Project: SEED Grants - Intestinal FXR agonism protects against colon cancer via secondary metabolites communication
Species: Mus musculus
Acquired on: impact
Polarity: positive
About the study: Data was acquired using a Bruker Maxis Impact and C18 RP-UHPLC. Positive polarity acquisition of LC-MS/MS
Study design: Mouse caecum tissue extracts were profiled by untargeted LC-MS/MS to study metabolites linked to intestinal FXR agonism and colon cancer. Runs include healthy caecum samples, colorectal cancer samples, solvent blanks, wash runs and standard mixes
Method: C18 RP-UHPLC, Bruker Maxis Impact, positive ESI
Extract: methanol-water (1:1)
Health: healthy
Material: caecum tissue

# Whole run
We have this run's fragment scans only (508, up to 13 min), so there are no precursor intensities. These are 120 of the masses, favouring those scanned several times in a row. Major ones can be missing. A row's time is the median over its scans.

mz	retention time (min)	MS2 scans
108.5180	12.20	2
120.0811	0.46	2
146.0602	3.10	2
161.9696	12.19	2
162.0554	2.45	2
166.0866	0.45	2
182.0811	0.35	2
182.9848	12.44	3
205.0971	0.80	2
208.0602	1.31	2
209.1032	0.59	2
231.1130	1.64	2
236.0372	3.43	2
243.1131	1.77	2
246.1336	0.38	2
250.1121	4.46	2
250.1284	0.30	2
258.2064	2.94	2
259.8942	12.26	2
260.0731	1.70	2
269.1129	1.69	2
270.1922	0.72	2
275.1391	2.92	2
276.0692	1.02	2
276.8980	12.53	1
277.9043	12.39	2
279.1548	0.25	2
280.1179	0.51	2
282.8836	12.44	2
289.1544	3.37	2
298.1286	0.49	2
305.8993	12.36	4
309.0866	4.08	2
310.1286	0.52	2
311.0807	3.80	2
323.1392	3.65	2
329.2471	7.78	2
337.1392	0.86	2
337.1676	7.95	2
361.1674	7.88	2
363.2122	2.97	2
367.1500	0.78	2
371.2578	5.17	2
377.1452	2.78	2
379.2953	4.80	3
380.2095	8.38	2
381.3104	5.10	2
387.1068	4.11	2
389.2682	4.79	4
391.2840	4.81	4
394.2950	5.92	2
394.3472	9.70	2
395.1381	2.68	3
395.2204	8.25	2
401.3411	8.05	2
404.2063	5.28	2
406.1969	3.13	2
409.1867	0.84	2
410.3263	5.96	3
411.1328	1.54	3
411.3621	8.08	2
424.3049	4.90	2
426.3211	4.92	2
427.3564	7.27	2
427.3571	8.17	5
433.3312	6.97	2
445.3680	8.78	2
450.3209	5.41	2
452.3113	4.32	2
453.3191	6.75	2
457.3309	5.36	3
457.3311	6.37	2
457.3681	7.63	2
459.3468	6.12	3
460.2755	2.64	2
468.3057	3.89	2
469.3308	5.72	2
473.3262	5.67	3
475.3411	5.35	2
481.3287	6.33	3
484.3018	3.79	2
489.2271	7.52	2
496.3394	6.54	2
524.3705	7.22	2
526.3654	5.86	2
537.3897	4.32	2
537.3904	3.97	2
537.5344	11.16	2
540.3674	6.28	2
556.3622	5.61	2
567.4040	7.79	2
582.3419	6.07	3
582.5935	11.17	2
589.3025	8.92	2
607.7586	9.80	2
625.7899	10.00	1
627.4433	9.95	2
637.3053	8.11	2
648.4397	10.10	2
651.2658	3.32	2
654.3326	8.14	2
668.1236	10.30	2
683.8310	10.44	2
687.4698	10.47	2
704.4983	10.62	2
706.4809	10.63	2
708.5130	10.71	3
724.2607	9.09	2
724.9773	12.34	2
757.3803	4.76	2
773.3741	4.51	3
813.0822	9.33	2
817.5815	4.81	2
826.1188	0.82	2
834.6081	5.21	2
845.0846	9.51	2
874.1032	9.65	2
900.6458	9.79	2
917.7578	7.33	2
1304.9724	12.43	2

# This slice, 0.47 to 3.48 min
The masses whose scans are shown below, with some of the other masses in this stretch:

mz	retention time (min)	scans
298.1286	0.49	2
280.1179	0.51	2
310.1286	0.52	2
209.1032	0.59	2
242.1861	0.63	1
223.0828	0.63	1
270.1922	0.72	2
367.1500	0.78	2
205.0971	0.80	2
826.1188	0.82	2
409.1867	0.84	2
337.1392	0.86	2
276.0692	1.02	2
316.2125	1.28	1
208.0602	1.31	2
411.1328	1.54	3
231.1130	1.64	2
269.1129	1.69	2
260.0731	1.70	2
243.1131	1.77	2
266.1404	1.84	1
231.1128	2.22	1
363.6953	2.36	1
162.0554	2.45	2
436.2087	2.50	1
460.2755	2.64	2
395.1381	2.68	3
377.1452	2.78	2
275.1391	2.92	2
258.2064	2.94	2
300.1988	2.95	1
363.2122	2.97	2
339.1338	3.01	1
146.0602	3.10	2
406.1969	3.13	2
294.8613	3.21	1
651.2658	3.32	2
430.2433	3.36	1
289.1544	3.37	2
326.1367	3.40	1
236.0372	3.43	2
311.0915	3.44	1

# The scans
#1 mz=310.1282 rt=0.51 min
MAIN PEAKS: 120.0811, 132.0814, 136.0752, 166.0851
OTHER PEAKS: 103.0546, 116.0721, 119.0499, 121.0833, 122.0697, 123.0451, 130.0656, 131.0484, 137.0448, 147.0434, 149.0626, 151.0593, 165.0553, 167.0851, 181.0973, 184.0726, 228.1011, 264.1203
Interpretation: The ion is C15H20NO6+.
Peak assignments:
167.0851 C13H11+
165.0553 C9H9O3+
151.0593 C5H11O5+
147.0434 C9H7O2+
137.0448 C4H9O5+
136.0752 C8H10NO+
132.0814 C9H10N+
131.0484 C9H7O+
130.0656 C9H8N+
123.0451 C7H7O2+
120.0811 C8H10N+
119.0499 C8H7O+
103.0546 C8H7+

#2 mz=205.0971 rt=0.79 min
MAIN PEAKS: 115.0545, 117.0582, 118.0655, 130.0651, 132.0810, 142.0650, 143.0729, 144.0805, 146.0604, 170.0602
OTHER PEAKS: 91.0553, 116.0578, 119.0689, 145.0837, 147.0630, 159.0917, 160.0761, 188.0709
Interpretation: Tryptophan, C11H12N2O2, [M+H]+, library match (level 2). SMILES NC(Cc1c[nH]c2ccccc12)C(=O)O.
Peak assignments:
188.0709 C11H10NO2+ loss of NH3
170.0602 C11H8NO+ loss of H2O + NH3
159.0917 C10H11N2+ tryptophan immonium
146.0604 C9H8NO+ loss of C2H5NO
144.0805 C10H10N+ loss of CH3NO2
143.0729 C10H9N+•
142.0650 C10H8N+ loss of CH5NO2
132.0810 C9H10N+ (*Cc1c[nH]c2ccccc12)
130.0651 C9H8N+ indolylmethyl (quinolinium)
118.0655 C8H8N+ (*c1c[nH]c2ccccc12)
117.0582 C8H7N+•
115.0545 C9H7+ loss of C2H6N2O2
91.0553 C7H7+

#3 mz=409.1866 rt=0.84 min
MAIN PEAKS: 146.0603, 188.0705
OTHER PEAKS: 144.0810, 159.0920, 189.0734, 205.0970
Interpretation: The ion is C22H25N4O4+. Likely class: Indoles and derivatives.
Peak assignments:
205.0970 C11H13N2O2+
188.0705 C11H10NO2+
159.0920 C10H11N2+
146.0603 C9H8NO+
144.0810 C10H10N+

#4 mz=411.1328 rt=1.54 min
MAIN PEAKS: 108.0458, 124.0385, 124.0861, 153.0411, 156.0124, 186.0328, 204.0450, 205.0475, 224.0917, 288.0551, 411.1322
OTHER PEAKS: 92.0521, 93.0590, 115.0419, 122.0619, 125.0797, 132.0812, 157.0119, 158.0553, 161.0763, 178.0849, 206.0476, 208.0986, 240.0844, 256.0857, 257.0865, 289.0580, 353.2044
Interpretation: Ion C17H23N4O6S+, likely [M+H]+ of C17H22N4O6S; structure open.
Peak assignments:
411.1322 precursor
288.0551 C11H14NO6S+
257.0865 C13H13N4S+
256.0857 C8H18NO6S+
240.0844 C15H14NS+
224.0917 C11H14NO4+
186.0328 C6H8N3O2S+
158.0553 C5H8N3O3+
157.0119 C4H3N3O4+•
156.0124 C6H6NO2S+
153.0411 C5H5N4O2+
132.0812 C9H10N+
115.0419 C8H5N+•
92.0521 C3H10NS+
Chance of each structure for C17H22N4O6S [M+H]+:
16% Cc1cc(C)nc(NS(=O)(=O)c2ccc(NC3OCC(O)C(O)C3O)cc2)n1 (in silico)
4% Cc1cc(C)nc(NS(=O)(=O)c2ccc(NC3OC(CO)C(O)C3O)cc2)n1 (in silico)
80% other

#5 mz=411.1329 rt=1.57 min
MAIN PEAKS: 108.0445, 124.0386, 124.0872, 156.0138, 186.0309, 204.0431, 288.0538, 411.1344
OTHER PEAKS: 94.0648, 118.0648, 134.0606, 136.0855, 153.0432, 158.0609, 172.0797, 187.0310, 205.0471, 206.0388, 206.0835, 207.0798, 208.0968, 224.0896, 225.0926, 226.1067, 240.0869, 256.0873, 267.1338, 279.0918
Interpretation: Ion C17H23N4O6S+, likely [M+H]+ of C17H22N4O6S; structure open.
Peak assignments:
411.1344 precursor
288.0538 C11H14NO6S+
279.0918 C12H15N4O2S+
267.1338 C13H19N2O4+
240.0869 C11H14NO5+
208.0968 C11H14NO3+
206.0388 C9H8N3OS+
172.0797 C8H14NOS+
158.0609 C10H8NO+
134.0606 C8H8NO+
124.0872 C6H10N3+
124.0386 C6H6NO2+
118.0648 C8H8N+
108.0445 C6H6NO+
94.0648 C6H8N+
Chance of each structure for C17H22N4O6S [M+H]+:
16% Cc1cc(C)nc(NS(=O)(=O)c2ccc(NC3OCC(O)C(O)C3O)cc2)n1 (in silico)
4% Cc1cc(C)nc(NS(=O)(=O)c2ccc(NC3OC(CO)C(O)C3O)cc2)n1 (in silico)
80% other

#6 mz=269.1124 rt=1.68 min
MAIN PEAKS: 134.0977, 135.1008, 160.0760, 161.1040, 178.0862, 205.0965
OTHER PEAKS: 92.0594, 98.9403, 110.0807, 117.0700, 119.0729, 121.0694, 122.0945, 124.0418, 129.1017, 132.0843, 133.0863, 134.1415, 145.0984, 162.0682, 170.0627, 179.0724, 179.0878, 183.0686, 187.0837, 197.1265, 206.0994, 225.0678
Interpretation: The ion is C12H17N2O5+. This scan alone may not settle the call.

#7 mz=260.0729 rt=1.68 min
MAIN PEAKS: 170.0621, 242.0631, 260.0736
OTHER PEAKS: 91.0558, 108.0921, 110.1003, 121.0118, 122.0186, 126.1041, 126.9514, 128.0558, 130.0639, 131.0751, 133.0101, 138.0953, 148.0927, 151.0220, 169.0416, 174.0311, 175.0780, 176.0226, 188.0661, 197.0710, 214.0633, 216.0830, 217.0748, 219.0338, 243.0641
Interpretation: Best ion formula, uncertain: C14H14NO2S+. This scan alone may not settle the call.

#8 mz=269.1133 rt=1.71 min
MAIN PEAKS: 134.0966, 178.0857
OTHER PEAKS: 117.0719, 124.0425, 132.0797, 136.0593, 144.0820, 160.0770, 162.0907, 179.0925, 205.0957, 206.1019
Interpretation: Ion C12H17N2O5+, likely [M+H]+ of C12H16N2O5; structure open. Likely class: Carboxylic acids and derivatives.
Peak assignments:
178.0857 C10H12NO2+ loss of C2H5NO3
162.0907 C10H12NO+
134.0966 C9H12N+
Chance of each structure for C12H16N2O5 [M+H]+:
19% NC(CCCCn1c(C=O)ccc1C(=O)O)C(=O)O (in silico)
81% other

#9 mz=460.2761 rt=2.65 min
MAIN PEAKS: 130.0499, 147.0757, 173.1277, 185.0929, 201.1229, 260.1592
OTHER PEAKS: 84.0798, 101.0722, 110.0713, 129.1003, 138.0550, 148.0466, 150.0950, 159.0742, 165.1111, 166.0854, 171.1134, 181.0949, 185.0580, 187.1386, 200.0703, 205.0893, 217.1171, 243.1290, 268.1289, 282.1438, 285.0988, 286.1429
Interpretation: Best ion formula, uncertain: C20H38N5O7+. This scan alone may not settle the call.
Peak assignments:
286.1429 C17H20NO3+
268.1289 C12H18N3O4+
201.1229 C9H17N2O3+
200.0703 C12H10NO2+
185.0929 C8H13N2O3+
173.1277 C8H17N2O2+
171.1134 C8H15N2O2+
138.0550 C7H8NO2+
130.0499 C5H8NO3+
110.0713 C5H8N3+

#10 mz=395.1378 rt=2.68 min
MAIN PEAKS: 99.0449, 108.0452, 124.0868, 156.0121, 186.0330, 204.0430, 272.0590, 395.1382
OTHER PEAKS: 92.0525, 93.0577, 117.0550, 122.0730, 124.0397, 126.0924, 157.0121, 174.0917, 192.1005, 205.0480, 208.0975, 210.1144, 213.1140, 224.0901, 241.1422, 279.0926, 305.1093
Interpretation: Ion C17H23N4O5S+, likely [M+H]+ of C17H22N4O5S; structure open.
Peak assignments:
395.1382 precursor
272.0590 C11H14NO5S+
213.1140 C12H13N4+
208.0975 C11H14NO3+
186.0330 C6H8N3O2S+
174.0917 C11H12NO+
156.0121 C6H6NO2S+
124.0868 C6H10N3+
124.0397 C6H6NO2+
117.0550 C5H9O3+
108.0452 C6H6NO+
99.0449 C5H7O2+
92.0525 C3H10NS+
Chance of each structure for C17H22N4O5S [M+H]+:
17% Cc1cc(C)nc(NS(=O)(=O)c2ccc(NC3CC(O)C(CO)O3)cc2)n1 (in silico)
83% other

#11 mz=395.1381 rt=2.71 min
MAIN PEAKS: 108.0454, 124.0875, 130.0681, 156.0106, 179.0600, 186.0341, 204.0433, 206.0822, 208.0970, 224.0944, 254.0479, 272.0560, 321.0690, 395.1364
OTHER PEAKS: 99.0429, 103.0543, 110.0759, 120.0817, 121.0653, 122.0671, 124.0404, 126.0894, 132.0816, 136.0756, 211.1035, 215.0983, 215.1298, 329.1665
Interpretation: By mass alone: 136.0756 C8H10NO+, 132.0816 C9H10N+, 121.0653 C8H9O+, 103.0543 C8H7+. Formula: undetermined. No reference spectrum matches.

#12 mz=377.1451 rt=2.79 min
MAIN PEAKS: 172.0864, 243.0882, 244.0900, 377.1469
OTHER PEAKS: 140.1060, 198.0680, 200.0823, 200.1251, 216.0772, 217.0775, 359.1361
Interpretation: C17H20N4O6, seen as [M+H]+; assigned to Riboflavin, Cc1cc2nc3c(=O)[nH]c(=O)nc-3n(CC(O)C(O)C(O)CO)c2cc1C.
Peak assignments:
377.1469 precursor
359.1361 C17H19N4O5+ loss of H2O
243.0882 C12H11N4O2+ (*n1c2nc(=O)[nH]c(=O)c-2nc2cc(C)c(C)cc21)
216.0772 C11H10N3O2+
200.0823 C11H10N3O+
172.0864 C10H10N3+
Chance of each structure for C17H20N4O6 [M+H]+:
91% Riboflavin, Cc1cc2nc3c(=O)[nH]c(=O)nc-3n(CC(O)C(O)C(O)CO)c2cc1C
9% other

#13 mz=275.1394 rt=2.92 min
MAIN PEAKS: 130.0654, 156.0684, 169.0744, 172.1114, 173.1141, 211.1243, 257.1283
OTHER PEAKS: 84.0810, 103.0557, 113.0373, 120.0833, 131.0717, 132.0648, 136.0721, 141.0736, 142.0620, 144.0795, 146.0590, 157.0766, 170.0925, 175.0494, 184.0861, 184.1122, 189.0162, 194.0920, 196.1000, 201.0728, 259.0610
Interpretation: Ion C15H19N2O3+, likely [M+H]+ of C15H18N2O3; structure open. This scan alone may not settle the call.
Peak assignments:
257.1283 C15H17N2O2+ loss of H2O
196.1000 C13H12N2+•
184.1122 C13H14N+ loss of C2H5NO3
175.0494 C9H7N2O2+
172.1114 C12H14N+
169.0744 C8H11NO3+•
157.0766 C10H9N2+
156.0684 C10H8N2+•
132.0648 C5H10NO3+
130.0654 C9H8N+
84.0810 C5H10N+

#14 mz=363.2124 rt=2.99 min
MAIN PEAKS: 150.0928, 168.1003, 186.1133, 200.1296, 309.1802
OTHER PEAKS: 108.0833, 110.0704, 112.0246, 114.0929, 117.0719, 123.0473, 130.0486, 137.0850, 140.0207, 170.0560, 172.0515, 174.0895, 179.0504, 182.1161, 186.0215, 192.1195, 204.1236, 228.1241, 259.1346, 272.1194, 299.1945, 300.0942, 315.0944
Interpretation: Best ion formula, uncertain: C16H31N2O7+. This scan alone may not settle the call.

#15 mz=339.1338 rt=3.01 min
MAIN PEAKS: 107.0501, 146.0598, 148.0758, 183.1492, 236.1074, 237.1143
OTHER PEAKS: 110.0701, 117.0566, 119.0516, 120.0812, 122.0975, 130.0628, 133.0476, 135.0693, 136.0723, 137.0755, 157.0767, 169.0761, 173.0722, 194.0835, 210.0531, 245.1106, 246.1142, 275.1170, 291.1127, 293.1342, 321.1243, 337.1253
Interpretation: Ion C19H19N2O4+, likely [M+H]+ of C19H18N2O4; structure open.
Peak assignments:
321.1243 C19H17N2O3+ loss of H2O
291.1127 C18H15N2O2+ loss of CH4O2
275.1170 C18H15N2O+ loss of CH2O2 + H2O
237.1143 C16H15NO+•
236.1074 C16H14NO+
194.0835 C13H10N2+•
169.0761 C11H9N2+
157.0767 C10H9N2+
148.0758 C9H10NO+
146.0598 C9H8NO+
122.0975 C8H12N+
120.0812 C8H10N+
107.0501 C7H7O+
Chance of each structure for C19H18N2O4 [M+H]+:
7% CC(C(=O)NCC(=O)O)c1ccc(N2Cc3ccccc3C2=O)cc1 (in silico)
3% O=C(O)CNC(=O)C(Cc1ccccc1)N1Cc2ccccc2C1=O (in silico)
90% other

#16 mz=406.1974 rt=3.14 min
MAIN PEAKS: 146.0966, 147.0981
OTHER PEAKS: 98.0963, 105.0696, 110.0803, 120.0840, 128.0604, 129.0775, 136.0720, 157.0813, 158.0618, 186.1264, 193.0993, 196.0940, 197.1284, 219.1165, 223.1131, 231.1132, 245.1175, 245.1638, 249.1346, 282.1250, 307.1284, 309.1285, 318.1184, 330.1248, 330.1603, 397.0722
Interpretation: Best ion formula, uncertain: C20H28N3O6+.
Peak assignments:
307.1284 C15H19N2O5+ loss of C5H9NO
282.1250 C18H18O3+•
249.1346 C11H21O6+
245.1175 C15H17O3+
231.1132 C13H15N2O2+
219.1165 C17H15+
197.1284 C10H17N2O2+
146.0966 C10H12N+
136.0720 C3H10N3O3+
105.0696 C8H9+
98.0963 C6H12N+
Chance of each structure for C20H27N3O6 [M+H]+:
47% Febarbamate, CCCCOCC(CN1C(=O)NC(=O)C(CC)(c2ccccc2)C1=O)OC(N)=O
53% other

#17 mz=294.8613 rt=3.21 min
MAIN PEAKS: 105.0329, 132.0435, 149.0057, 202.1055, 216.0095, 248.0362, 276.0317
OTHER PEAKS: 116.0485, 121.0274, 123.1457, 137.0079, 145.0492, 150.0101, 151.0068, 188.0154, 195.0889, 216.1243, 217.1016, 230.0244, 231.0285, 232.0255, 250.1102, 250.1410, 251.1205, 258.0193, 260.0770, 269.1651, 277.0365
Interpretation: Formula: undetermined. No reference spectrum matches.

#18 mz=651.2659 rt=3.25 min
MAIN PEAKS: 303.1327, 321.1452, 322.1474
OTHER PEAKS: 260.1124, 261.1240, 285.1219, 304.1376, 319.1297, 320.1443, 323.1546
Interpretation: Best ion formula, uncertain: C33H39N4O10+.
Peak assignments:
323.1546 C23H19N2+
321.1452 C16H21N2O5+
319.1297 C16H19N2O5+
303.1327 C13H21NO7+•
261.1240 C14H17N2O3+
260.1124 C11H18NO6+

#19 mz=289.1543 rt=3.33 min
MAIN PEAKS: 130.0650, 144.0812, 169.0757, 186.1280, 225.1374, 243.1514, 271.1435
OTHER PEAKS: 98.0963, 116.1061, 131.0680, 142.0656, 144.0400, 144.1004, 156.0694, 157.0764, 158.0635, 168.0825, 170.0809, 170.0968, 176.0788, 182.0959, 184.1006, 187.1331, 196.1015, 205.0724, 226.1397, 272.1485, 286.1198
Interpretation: Ion C16H21N2O3+, likely [M+H]+ of C16H20N2O3; structure open.
Peak assignments:
271.1435 C16H19N2O2+ loss of H2O
186.1280 C13H16N+
182.0959 C13H12N+
170.0968 C12H12N+
169.0757 C11H9N2+
157.0764 C10H9N2+
144.0812 C10H10N+
142.0656 C10H8N+
130.0650 C9H8N+
98.0963 C6H12N+

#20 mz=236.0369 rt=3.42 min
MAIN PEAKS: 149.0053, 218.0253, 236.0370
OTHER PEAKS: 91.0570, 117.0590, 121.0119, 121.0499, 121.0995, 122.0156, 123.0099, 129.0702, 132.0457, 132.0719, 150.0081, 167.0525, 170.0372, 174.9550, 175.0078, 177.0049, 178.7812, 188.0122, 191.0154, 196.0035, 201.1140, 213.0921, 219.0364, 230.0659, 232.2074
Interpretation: Best ion formula, uncertain: C11H10NO3S+. This scan alone may not settle the call.
Peak assignments:
236.0370 precursor
191.0154 C10H7O2S+ loss of CH3NO
149.0053 C8H5OS+ loss of C3H5NO2
129.0702 C10H9+

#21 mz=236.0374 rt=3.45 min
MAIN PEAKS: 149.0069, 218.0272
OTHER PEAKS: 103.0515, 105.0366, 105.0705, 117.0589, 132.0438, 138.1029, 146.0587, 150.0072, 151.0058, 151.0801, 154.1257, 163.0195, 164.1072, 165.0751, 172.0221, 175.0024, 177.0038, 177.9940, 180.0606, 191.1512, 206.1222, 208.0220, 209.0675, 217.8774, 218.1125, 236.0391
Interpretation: Best ion formula, uncertain: C11H10NO3S+.

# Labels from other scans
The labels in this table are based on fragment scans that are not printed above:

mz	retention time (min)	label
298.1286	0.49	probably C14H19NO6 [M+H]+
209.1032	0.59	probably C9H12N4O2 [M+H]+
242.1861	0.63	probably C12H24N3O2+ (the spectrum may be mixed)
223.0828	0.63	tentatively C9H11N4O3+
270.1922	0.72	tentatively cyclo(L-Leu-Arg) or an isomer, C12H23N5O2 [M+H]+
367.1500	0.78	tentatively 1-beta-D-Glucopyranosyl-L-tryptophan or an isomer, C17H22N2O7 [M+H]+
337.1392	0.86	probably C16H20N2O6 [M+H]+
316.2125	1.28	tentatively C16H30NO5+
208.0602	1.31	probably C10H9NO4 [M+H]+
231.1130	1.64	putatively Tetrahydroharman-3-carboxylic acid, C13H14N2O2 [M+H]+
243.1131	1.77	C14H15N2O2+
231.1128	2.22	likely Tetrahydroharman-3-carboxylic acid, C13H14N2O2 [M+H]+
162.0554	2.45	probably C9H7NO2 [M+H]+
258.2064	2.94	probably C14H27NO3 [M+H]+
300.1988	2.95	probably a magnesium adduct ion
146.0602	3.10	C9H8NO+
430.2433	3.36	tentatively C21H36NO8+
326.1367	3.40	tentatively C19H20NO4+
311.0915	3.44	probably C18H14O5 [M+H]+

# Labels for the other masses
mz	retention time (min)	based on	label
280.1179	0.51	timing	probably [M+H-H2O]+ of the molecule that gives 298.1286 (C14H19NO6)
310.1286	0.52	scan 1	C15H20NO6+
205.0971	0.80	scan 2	putatively Tryptophan, C11H12N2O2 [M+H]+
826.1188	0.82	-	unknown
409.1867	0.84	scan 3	C22H25N4O4+
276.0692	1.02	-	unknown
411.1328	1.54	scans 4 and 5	probably C17H22N4O6S [M+H]+
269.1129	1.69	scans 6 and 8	probably C12H16N2O5 [M+H]+
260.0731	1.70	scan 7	tentatively C14H14NO2S+
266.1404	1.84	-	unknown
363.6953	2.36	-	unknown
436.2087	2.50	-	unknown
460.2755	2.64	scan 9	tentatively C20H38N5O7+
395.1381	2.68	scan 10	probably C17H22N4O5S [M+H]+
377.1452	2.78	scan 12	Riboflavin, C17H20N4O6 [M+H]+
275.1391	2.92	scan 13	probably C15H18N2O3 [M+H]+
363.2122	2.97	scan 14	tentatively C16H31N2O7+
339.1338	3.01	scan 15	probably C19H18N2O4 [M+H]+
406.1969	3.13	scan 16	tentatively C20H28N3O6+
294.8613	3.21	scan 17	unknown
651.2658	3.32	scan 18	tentatively C33H39N4O10+
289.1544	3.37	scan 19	probably C16H20N2O3 [M+H]+
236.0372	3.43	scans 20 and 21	tentatively C11H10NO3S+

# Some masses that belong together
- At 0.49 min, 2 masses probably come from one molecule, C14H19NO6: 298.1286 [M+H]+ and 280.1179 [M+H-H2O]+.